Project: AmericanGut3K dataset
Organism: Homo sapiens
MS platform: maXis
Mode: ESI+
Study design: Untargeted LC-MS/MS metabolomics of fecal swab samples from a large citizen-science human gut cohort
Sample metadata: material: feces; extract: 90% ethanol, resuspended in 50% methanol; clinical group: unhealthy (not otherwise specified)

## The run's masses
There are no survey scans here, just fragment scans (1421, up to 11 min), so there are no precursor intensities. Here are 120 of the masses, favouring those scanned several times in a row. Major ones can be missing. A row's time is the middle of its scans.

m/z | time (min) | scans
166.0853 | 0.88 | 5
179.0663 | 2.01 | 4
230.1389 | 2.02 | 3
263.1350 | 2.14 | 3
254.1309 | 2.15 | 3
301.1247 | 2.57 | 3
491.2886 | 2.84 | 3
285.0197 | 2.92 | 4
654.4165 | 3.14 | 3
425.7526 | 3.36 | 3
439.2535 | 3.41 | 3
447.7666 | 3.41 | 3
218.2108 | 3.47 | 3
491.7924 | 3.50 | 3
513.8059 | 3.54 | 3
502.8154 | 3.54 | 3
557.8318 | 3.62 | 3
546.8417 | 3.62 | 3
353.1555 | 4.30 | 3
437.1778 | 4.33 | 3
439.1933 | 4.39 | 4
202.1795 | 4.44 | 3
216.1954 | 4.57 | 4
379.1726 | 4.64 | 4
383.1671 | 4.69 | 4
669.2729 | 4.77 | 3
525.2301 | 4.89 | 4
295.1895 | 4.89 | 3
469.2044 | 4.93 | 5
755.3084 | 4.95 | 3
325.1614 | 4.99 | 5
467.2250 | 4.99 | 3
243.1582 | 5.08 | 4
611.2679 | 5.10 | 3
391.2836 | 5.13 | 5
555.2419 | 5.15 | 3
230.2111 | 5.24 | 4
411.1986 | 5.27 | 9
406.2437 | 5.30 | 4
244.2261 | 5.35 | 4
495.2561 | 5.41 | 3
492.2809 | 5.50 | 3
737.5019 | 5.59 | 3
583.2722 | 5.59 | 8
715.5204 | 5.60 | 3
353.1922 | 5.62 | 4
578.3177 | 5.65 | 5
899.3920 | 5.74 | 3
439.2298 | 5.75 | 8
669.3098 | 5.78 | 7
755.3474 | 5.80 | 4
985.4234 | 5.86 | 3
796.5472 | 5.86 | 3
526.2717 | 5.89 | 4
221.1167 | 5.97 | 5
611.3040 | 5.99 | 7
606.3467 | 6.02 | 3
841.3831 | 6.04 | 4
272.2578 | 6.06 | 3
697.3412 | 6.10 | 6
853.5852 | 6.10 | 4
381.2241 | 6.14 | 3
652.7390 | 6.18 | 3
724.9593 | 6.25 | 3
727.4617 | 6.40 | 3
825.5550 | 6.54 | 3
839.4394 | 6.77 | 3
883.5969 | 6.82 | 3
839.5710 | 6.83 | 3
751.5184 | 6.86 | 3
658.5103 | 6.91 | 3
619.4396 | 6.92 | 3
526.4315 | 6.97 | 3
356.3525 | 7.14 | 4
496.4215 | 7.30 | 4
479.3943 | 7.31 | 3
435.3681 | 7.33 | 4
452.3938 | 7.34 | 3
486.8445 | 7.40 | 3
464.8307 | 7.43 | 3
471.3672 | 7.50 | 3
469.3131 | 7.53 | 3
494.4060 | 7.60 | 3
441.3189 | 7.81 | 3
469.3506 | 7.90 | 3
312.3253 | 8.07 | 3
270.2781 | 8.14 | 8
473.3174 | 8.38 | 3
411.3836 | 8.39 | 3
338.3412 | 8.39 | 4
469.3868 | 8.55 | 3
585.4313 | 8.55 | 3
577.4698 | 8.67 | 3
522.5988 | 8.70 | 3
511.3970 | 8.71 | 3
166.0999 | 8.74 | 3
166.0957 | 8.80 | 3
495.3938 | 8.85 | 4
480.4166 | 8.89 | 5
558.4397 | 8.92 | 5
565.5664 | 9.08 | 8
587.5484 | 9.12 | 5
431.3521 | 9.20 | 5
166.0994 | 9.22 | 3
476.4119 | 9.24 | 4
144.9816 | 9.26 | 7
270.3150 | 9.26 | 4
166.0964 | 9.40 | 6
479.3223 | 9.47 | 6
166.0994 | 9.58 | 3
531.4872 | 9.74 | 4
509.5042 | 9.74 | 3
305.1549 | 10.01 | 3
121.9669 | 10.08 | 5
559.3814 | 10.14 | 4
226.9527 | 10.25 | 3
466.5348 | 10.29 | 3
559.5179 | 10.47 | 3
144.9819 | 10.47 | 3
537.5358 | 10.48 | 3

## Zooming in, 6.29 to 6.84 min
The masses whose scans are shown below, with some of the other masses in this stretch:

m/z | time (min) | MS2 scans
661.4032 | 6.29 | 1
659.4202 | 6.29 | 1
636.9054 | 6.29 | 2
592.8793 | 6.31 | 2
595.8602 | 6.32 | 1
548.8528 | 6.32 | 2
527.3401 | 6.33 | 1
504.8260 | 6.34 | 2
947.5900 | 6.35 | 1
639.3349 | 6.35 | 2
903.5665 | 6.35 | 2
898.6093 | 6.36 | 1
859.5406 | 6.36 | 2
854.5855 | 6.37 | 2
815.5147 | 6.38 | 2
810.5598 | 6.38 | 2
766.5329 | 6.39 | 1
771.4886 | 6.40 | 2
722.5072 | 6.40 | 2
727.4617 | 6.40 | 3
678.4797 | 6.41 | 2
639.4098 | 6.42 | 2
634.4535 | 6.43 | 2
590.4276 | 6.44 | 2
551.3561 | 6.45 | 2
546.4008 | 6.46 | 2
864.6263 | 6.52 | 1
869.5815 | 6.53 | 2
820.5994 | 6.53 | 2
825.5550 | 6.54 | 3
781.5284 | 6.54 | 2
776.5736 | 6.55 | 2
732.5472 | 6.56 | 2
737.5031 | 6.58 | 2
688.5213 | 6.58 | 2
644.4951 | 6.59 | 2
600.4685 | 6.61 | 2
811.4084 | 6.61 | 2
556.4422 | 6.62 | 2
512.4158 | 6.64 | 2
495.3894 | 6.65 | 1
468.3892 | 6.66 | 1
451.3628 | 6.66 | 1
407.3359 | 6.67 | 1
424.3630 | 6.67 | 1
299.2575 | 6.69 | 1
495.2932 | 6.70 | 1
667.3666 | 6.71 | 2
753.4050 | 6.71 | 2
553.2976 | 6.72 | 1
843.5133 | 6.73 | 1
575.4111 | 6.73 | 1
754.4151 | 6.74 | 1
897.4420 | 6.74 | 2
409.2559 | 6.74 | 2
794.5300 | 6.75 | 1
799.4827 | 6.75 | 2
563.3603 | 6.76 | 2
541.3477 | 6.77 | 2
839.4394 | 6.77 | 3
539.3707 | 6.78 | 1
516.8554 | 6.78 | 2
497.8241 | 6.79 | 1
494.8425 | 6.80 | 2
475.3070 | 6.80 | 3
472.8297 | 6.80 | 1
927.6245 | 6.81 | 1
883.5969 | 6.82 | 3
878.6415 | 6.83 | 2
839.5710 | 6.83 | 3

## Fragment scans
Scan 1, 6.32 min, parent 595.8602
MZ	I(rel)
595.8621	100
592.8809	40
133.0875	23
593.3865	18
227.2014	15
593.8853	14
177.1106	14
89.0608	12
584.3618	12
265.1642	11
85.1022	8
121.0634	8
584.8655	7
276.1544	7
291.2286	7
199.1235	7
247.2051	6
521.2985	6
Not annotated.

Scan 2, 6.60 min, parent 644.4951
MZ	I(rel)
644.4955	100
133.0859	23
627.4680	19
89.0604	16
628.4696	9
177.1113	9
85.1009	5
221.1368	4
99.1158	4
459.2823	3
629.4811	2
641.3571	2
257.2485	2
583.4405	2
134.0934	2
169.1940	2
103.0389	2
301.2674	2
[M+NH4]+ of C32H66O11; a weak lead is CCCCCCCCCCCCOCCOCCOCCOCCOCCOCCOCCOCCOCCOCCO or something close to it.
Assigned peaks:
85.1009 = C6H13+
89.0604 = C4H9O2+
99.1158 = C7H15+
103.0389 = C4H7O3+
133.0859 = C6H13O3+
169.1940 = C12H25+
221.1368 = C10H21O5+
257.2485 = C16H33O2+
583.4405 = C30H63O10+ loss of C2H7NO
627.4680 = C32H67O11+ loss of NH3
644.4955 = precursor

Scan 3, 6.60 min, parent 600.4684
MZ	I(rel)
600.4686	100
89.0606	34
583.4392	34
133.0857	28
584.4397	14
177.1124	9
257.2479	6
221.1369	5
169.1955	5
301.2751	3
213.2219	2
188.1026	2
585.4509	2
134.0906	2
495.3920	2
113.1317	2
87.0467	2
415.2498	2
[M+NH4]+ of C30H62O10; a weak lead is Polidocanol, CCCCCCCCCCCCOCCOCCOCCOCCOCCOCCOCCOCCOCCO or something close to it. Class: Organooxygen compounds.
Assigned peaks:
113.1317 = C8H17+
133.0857 = C6H13O3+
169.1955 = C12H25+
213.2219 = C14H29O+
221.1369 = C10H21O5+
257.2479 = C16H33O2+
301.2751 = C21H35N+•
583.4392 = C30H63O10+ loss of NH3
600.4686 = precursor

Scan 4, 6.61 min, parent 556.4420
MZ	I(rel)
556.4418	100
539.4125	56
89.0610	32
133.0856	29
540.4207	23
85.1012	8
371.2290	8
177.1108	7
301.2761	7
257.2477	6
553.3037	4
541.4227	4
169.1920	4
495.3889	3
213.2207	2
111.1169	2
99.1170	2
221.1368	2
[M+NH4]+ of C28H58O9; a weak lead is Octaethylene glycol monododecyl ether, CCCCCCCCCCCCOCCOCCOCCOCCOCCOCCOCCOCCO or something close to it.
Assigned peaks:
85.1012 = C6H13+
133.0856 = C6H13O3+
213.2207 = C14H29O+
257.2477 = C16H33O2+
301.2761 = C21H35N+•
371.2290 = C16H35O9+ loss of C12H27N
495.3889 = C26H55O8+ loss of C2H7NO
539.4125 = C28H59O9+ loss of NH3
556.4418 = precursor

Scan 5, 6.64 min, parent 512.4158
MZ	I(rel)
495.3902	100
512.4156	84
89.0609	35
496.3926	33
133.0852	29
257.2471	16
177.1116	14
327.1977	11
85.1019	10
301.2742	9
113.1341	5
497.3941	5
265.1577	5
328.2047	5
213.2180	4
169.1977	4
Ion C26H58NO8+, likely [M+NH4]+ of C26H54O8; structure open. This scan alone may not settle the call.
Possible structures for C26H54O8 [M+NH4]+ (probability):
Dodecylheptaglycol, CCCCCCCCCCCCOCCOCCOCCOCCOCCOCCOCCO: 0.24
not listed: 0.76
Assigned peaks:
85.1019 = C6H13+
133.0852 = C6H13O3+
257.2471 = C16H33O2+
495.3902 = C26H55O8+ loss of NH3
512.4156 = precursor

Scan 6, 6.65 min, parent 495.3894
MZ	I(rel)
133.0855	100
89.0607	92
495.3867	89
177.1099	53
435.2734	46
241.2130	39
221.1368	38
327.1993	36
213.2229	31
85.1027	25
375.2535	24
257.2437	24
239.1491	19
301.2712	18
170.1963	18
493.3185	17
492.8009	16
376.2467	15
Elutes with scan 5, and together they fit one molecule, C26H54O8, as [M+NH4]+ there and [M+H]+ here. That would make the ion C26H55O8+.

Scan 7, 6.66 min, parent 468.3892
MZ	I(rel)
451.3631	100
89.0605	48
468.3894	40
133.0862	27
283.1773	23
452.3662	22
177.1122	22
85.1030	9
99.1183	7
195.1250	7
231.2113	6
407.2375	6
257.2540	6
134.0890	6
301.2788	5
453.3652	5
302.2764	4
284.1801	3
Ion C24H54NO7+, likely [M+NH4]+ of C24H50O7; structure open. This scan alone may not settle the call.
Possible structures for C24H50O7 [M+NH4]+ (probability):
Hexaethylene glycol monododecyl ether, CCCCCCCCCCCCOCCOCCOCCOCCOCCOCCO: 0.27
not listed: 0.73
Assigned peaks:
231.2113 = C17H27+
451.3631 = C24H51O7+ loss of NH3
468.3894 = precursor

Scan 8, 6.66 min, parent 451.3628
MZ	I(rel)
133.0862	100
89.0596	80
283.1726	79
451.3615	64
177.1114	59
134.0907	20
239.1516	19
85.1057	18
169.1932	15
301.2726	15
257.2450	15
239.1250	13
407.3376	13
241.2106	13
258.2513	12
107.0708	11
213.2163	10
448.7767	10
Appears at about the same time as scan 7, and together they fit one molecule, C24H50O7, as [M+NH4]+ there and [M+H]+ here. So this ion is probably C24H51O7+.
Possible structures for C24H50O7 [M+H]+ (probability):
Hexaethylene glycol monododecyl ether, CCCCCCCCCCCCOCCOCCOCCOCCOCCOCCO: 0.25
not listed: 0.75
Assigned peaks:
107.0708 = C4H11O3+
301.2726 = C18H37O3+ loss of C6H14O4
407.3376 = C22H47O6+ loss of C2H4O
451.3615 = precursor

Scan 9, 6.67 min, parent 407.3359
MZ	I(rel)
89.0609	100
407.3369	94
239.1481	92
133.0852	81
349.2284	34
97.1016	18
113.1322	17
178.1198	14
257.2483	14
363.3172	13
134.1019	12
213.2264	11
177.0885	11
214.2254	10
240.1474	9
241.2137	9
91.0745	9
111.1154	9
The ion is C22H47O6+.
Assigned peaks:
91.0745 = C4H11O2+
97.1016 = C7H13+
113.1322 = C8H17+
239.1481 = C10H23O6+ loss of C12H24
257.2483 = C16H33O2+ loss of C6H14O4
407.3369 = precursor

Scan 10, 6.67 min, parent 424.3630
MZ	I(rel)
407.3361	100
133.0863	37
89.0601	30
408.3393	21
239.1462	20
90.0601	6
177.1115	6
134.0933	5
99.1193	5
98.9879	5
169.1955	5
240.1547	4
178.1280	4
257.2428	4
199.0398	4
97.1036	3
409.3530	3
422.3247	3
Likely Laureth-5, CCCCCCCCCCCCOCCOCCOCCOCCOCCO or a close isomer (C22H46O6, [M+NH4]+). Class: Organooxygen compounds.
Assigned peaks:
169.1955 = C12H25+
407.3361 = C22H47O6+ loss of NH3

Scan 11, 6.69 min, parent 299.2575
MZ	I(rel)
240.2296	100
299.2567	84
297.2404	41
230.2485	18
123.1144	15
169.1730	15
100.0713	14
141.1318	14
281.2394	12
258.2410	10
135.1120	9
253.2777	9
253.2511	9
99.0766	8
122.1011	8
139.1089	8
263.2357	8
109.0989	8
Best ion formula, uncertain: C18H35O3+. Much of the strong signal is not assigned to this ion.

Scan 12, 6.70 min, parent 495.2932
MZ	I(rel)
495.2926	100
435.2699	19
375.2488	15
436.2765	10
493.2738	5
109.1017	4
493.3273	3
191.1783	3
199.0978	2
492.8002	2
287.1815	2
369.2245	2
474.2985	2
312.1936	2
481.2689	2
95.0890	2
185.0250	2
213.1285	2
Best ion formula, uncertain: C25H44NaO8+.
Assigned peaks:
109.1017 = C8H13+
191.1783 = C14H23+
287.1815 = C13H28NaO5+
312.1936 = C17H28O5+•
375.2488 = C21H36NaO4+ loss of C4H8O4
435.2699 = C23H40NaO6+ loss of C2H4O2
495.2926 = precursor

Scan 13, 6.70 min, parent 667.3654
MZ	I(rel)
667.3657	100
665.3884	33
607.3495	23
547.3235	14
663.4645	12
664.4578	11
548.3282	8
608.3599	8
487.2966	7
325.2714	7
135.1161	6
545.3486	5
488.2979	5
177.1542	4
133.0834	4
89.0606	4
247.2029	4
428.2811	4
By mass alone: 135.1161 C10H15+.

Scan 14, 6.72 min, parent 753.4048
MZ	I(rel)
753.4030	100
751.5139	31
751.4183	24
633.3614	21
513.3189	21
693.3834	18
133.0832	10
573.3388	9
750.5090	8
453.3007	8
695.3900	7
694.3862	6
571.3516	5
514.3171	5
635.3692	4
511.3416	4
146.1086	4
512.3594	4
Losses from the precursor: C2H4O2 to 693.3834, C6H12O6 to 573.3388.

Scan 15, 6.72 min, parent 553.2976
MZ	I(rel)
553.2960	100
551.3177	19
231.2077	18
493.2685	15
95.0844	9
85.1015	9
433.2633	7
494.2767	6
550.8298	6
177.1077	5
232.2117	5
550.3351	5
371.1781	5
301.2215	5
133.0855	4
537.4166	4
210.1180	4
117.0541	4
By mass alone: 117.0541 C5H9O3+, 85.1015 C6H13+.

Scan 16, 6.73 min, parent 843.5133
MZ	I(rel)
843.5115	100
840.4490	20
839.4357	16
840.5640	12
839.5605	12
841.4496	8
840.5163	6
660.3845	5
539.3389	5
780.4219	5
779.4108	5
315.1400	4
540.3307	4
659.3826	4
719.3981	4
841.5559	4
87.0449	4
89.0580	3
By mass alone: 87.0449 C4H7O2+.

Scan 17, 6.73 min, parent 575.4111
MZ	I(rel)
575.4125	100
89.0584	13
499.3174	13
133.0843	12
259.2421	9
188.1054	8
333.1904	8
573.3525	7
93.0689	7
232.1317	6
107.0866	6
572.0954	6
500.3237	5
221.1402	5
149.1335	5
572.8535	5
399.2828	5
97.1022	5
By mass alone: 93.0689 C7H9+.

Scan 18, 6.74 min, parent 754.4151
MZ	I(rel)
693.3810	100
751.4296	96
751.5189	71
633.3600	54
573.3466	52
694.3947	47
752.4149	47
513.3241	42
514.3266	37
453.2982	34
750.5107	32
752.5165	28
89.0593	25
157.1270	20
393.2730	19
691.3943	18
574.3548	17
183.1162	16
Losses from the precursor: C2H4O2 to 694.3947. By mass alone: 89.0593 C4H9O2+. Often a marker: 89.0593 (polyethylene glycol unit); isomers are possible.

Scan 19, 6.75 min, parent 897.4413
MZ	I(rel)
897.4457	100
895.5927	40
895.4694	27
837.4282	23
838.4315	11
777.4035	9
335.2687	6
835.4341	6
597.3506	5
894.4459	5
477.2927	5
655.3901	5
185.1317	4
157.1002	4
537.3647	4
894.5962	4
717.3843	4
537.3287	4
Best ion formula, uncertain: C43H70NaO18+. This scan alone may not settle the call.

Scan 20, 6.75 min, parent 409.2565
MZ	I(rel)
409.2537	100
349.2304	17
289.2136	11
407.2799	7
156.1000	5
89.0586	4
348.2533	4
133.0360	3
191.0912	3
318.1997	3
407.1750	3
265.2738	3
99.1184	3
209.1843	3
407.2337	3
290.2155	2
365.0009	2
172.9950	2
Best ion formula, uncertain: C21H38NaO6+. This scan alone may not settle the call.

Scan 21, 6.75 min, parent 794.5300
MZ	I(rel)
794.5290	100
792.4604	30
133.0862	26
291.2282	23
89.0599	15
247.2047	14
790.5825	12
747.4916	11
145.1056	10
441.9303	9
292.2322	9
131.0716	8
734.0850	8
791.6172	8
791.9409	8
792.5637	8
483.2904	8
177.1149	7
By mass alone: 133.0862 C6H13O3+, 89.0599 C4H9O2+. Often a marker: 133.0862 (polyethylene glycol unit), 89.0599 (polyethylene glycol unit); isomers are possible.

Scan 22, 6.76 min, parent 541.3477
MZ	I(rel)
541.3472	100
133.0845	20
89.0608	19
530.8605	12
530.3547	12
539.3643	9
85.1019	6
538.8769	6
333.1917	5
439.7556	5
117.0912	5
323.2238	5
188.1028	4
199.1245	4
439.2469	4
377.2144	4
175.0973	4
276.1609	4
By mass alone: 117.0912 C6H13O2+, 85.1019 C6H13+.

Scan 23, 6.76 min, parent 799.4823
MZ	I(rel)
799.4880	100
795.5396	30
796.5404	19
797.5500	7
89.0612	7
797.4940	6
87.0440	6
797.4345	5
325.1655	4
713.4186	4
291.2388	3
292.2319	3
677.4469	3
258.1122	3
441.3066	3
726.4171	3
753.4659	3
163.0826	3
By mass alone: 87.0440 C4H7O2+.

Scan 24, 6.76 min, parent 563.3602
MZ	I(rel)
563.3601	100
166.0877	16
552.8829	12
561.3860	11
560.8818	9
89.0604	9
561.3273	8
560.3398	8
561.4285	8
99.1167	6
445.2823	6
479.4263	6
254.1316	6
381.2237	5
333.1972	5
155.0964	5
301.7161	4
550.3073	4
By mass alone: 99.1167 C7H15+, 89.0604 C4H9O2+. Often a marker: 89.0604 (polyethylene glycol unit); isomers are possible.

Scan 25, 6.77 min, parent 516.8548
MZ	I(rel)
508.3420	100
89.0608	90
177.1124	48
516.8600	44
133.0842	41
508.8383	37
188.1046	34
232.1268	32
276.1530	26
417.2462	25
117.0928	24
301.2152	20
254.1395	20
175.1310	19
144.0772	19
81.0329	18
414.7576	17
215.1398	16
Unknown.

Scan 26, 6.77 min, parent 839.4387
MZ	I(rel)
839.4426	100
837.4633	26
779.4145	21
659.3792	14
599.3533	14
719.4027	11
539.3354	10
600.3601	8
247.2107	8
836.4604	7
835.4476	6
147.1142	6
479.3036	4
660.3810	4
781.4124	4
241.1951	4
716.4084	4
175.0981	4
Best ion formula, uncertain: C41H68NaO16+.
Assigned peaks:
241.1951 = C18H25+
539.3354 = C31H48NaO6+
599.3533 = C33H52NaO8+
600.3601 = C33H53NaO8+•
659.3792 = C35H56NaO10+ loss of C6H12O6
719.4027 = C39H59O12+
779.4145 = C39H64NaO14+ loss of C2H4O2
839.4426 = precursor

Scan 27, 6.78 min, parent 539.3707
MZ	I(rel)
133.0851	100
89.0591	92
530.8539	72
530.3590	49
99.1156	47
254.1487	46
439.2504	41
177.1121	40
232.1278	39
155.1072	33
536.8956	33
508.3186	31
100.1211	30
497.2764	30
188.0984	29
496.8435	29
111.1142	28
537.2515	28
By mass alone: 155.1072 C9H15O2+, 99.1156 C7H15+, 89.0591 C4H9O2+. Often a marker: 89.0591 (polyethylene glycol unit); isomers are possible.

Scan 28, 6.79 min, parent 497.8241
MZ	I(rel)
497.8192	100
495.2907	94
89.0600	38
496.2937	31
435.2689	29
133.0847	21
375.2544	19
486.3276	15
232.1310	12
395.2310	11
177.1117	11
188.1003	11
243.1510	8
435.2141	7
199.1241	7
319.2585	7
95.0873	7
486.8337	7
By mass alone: 89.0600 C4H9O2+. Often a marker: 89.0600 (polyethylene glycol unit); isomers are possible.

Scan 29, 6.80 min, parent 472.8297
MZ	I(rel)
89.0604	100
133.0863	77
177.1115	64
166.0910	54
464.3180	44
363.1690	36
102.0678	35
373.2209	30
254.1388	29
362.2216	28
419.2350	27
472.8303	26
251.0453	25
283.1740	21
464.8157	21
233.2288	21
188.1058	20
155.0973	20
By mass alone: 133.0863 C6H13O3+, 89.0604 C4H9O2+. Often a marker: 133.0863 (polyethylene glycol unit), 89.0604 (polyethylene glycol unit); isomers are possible.

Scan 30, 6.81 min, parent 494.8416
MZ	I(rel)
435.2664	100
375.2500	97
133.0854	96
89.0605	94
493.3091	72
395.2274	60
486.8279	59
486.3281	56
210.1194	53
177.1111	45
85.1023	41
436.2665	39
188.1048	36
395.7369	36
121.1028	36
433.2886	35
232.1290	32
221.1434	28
By mass alone: 89.0605 C4H9O2+. Often a marker: 89.0605 (polyethylene glycol unit); isomers are possible.

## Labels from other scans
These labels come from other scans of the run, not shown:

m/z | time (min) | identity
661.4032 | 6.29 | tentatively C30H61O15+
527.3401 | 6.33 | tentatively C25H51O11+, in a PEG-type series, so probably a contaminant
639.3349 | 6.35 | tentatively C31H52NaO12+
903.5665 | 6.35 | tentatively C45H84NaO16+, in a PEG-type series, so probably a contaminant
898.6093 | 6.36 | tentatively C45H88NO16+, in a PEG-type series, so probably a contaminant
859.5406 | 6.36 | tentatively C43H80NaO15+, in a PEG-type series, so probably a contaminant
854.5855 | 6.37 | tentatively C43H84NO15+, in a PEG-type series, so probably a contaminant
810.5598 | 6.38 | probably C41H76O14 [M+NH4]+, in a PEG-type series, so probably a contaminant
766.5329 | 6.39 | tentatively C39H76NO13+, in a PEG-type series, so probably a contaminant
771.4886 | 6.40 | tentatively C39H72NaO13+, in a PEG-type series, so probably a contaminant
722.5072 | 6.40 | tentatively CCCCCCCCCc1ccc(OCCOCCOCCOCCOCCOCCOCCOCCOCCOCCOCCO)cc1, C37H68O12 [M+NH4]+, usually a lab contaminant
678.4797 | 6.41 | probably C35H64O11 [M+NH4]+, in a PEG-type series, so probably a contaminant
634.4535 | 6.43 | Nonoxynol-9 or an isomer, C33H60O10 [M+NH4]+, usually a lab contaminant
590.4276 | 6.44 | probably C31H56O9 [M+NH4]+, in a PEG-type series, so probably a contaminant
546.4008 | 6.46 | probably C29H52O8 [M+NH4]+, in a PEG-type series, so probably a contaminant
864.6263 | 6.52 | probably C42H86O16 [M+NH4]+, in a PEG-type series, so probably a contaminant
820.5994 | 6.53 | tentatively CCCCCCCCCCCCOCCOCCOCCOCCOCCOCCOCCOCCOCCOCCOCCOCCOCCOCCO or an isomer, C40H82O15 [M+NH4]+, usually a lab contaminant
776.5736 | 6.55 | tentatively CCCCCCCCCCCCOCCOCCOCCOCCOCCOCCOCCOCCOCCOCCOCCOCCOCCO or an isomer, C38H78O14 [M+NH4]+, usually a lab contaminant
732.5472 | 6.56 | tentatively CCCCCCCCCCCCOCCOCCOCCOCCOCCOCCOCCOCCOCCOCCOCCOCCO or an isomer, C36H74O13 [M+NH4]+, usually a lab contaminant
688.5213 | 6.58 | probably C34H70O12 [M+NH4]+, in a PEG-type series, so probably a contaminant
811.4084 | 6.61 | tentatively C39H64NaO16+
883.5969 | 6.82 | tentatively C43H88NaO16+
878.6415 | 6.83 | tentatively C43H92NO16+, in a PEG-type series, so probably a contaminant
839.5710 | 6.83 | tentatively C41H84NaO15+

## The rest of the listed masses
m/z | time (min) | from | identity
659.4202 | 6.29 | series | probably an ethoxylated polymer, one of a series with steps of C2H4O
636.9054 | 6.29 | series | probably an ethoxylated polymer, one of a series with steps of C2H4O
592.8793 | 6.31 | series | probably an ethoxylated polymer, one of a series with steps of C2H4O
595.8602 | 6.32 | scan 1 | unknown
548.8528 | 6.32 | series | probably an ethoxylated polymer, one of a series with steps of C2H4O
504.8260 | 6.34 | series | probably an ethoxylated polymer, one of a series with steps of C2H4O
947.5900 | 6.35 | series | probably an ethoxylated polymer, one of a series with steps of C2H4O
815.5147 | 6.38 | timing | probably [M+Na]+ of the molecule that gives 810.5598 (C41H76O14), in a PEG-type series, so probably a contaminant
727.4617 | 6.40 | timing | probably [M+Na]+ of the molecule that gives 722.5072 (C37H68O12), usually a lab contaminant
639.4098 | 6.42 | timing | probably [M+Na]+ of the molecule that gives 634.4535 (Nonoxynol-9 or an isomer), usually a lab contaminant
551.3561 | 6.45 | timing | probably [M+Na]+ of the molecule that gives 546.4008 (C29H52O8), in a PEG-type series, so probably a contaminant
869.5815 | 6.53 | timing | probably [M+Na]+ of the molecule that gives 864.6263 (C42H86O16), in a PEG-type series, so probably a contaminant
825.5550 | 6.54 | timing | probably [M+Na]+ of the molecule that gives 820.5994 (C40H82O15), usually a lab contaminant
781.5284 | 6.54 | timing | probably [M+Na]+ of the molecule that gives 776.5736 (C38H78O14), usually a lab contaminant
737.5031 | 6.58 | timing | probably [M+Na]+ of the molecule that gives 732.5472 (C36H74O13), usually a lab contaminant
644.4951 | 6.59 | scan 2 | tentatively CCCCCCCCCCCCOCCOCCOCCOCCOCCOCCOCCOCCOCCOCCO or an isomer, C32H66O11 [M+NH4]+, usually a lab contaminant
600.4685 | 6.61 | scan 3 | tentatively Polidocanol or an isomer, C30H62O10 [M+NH4]+, usually a lab contaminant
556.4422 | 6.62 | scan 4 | tentatively Octaethylene glycol monododecyl ether or an isomer, C28H58O9 [M+NH4]+, usually a lab contaminant
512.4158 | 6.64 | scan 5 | probably C26H54O8 [M+NH4]+, in a PEG-type series, so probably a contaminant
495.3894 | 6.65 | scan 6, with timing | probably [M+H]+ of the molecule that gives 512.4158 (C26H54O8), in a PEG-type series, so probably a contaminant
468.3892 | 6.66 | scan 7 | probably C24H50O7 [M+NH4]+, in a PEG-type series, so probably a contaminant
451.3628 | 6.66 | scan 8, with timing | probably [M+H]+ of the molecule that gives 468.3892 (C24H50O7), in a PEG-type series, so probably a contaminant
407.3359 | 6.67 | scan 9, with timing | probably [M+H]+ of the molecule that gives 424.3630 (likely Laureth-5 or an isomer), usually a lab contaminant
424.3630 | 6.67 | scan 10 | likely Laureth-5 or an isomer, C22H46O6 [M+NH4]+, usually a lab contaminant
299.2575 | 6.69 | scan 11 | tentatively C18H35O3+ (the spectrum may be mixed)
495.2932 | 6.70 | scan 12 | tentatively C25H44NaO8+
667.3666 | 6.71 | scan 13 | unknown
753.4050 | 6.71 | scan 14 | unknown
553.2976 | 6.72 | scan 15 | unknown
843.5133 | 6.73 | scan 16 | unknown
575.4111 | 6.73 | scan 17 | unknown
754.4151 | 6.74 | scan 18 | unknown
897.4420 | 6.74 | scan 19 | tentatively C43H70NaO18+
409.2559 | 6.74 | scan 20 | tentatively C21H38NaO6+
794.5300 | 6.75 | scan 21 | unknown
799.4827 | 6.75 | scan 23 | unknown
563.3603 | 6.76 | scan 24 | unknown
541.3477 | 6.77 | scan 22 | unknown
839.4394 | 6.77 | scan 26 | tentatively C41H68NaO16+
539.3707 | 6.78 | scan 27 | unknown
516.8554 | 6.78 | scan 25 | unknown
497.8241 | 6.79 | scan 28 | unknown
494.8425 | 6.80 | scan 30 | unknown
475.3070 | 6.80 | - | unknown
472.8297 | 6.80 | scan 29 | unknown
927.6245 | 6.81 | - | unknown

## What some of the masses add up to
- At 6.38 min, 2 masses probably come from one molecule, C41H76O14, in a PEG-type series, so probably a contaminant: 810.5598 [M+NH4]+ and 815.5147 [M+Na]+.
- At 6.40 min, 2 masses probably come from one molecule, tentatively CCCCCCCCCc1ccc(OCCOCCOCCOCCOCCOCCOCCOCCOCCOCCOCCO)cc1 (C37H68O12), usually a lab contaminant: 722.5072 [M+NH4]+ and 727.4617 [M+Na]+.
- At 6.43 min, 2 masses probably come from one molecule, Nonoxynol-9 or an isomer (C33H60O10), usually a lab contaminant: 634.4535 [M+NH4]+ and 639.4098 [M+Na]+.
- At 6.46 min, 2 masses probably come from one molecule, C29H52O8, in a PEG-type series, so probably a contaminant: 546.4008 [M+NH4]+ and 551.3561 [M+Na]+.
- At 6.52 min, 2 masses probably come from one molecule, C42H86O16, in a PEG-type series, so probably a contaminant: 864.6263 [M+NH4]+ and 869.5815 [M+Na]+.
- At 6.53 min, 2 masses probably come from one molecule, tentatively CCCCCCCCCCCCOCCOCCOCCOCCOCCOCCOCCOCCOCCOCCOCCOCCOCCOCCO or an isomer (C40H82O15), usually a lab contaminant: 820.5994 [M+NH4]+ and 825.5550 [M+Na]+.
- At 6.55 min, 2 masses probably come from one molecule, tentatively CCCCCCCCCCCCOCCOCCOCCOCCOCCOCCOCCOCCOCCOCCOCCOCCOCCO or an isomer (C38H78O14), usually a lab contaminant: 776.5736 [M+NH4]+ and 781.5284 [M+Na]+.
- At 6.56 min, 2 masses probably come from one molecule, tentatively CCCCCCCCCCCCOCCOCCOCCOCCOCCOCCOCCOCCOCCOCCOCCOCCO or an isomer (C36H74O13), usually a lab contaminant: 732.5472 [M+NH4]+ and 737.5031 [M+Na]+.
- At 6.64 min, 2 masses probably come from one molecule, C26H54O8, in a PEG-type series, so probably a contaminant: 512.4158 [M+NH4]+ and 495.3894 [M+H]+.
- At 6.66 min, 2 masses probably come from one molecule, C24H50O7, in a PEG-type series, so probably a contaminant: 468.3892 [M+NH4]+ and 451.3628 [M+H]+.
- At 6.67 min, 2 masses probably come from one molecule, likely Laureth-5 or an isomer (C22H46O6), usually a lab contaminant: 424.3630 [M+NH4]+ and 407.3359 [M+H]+.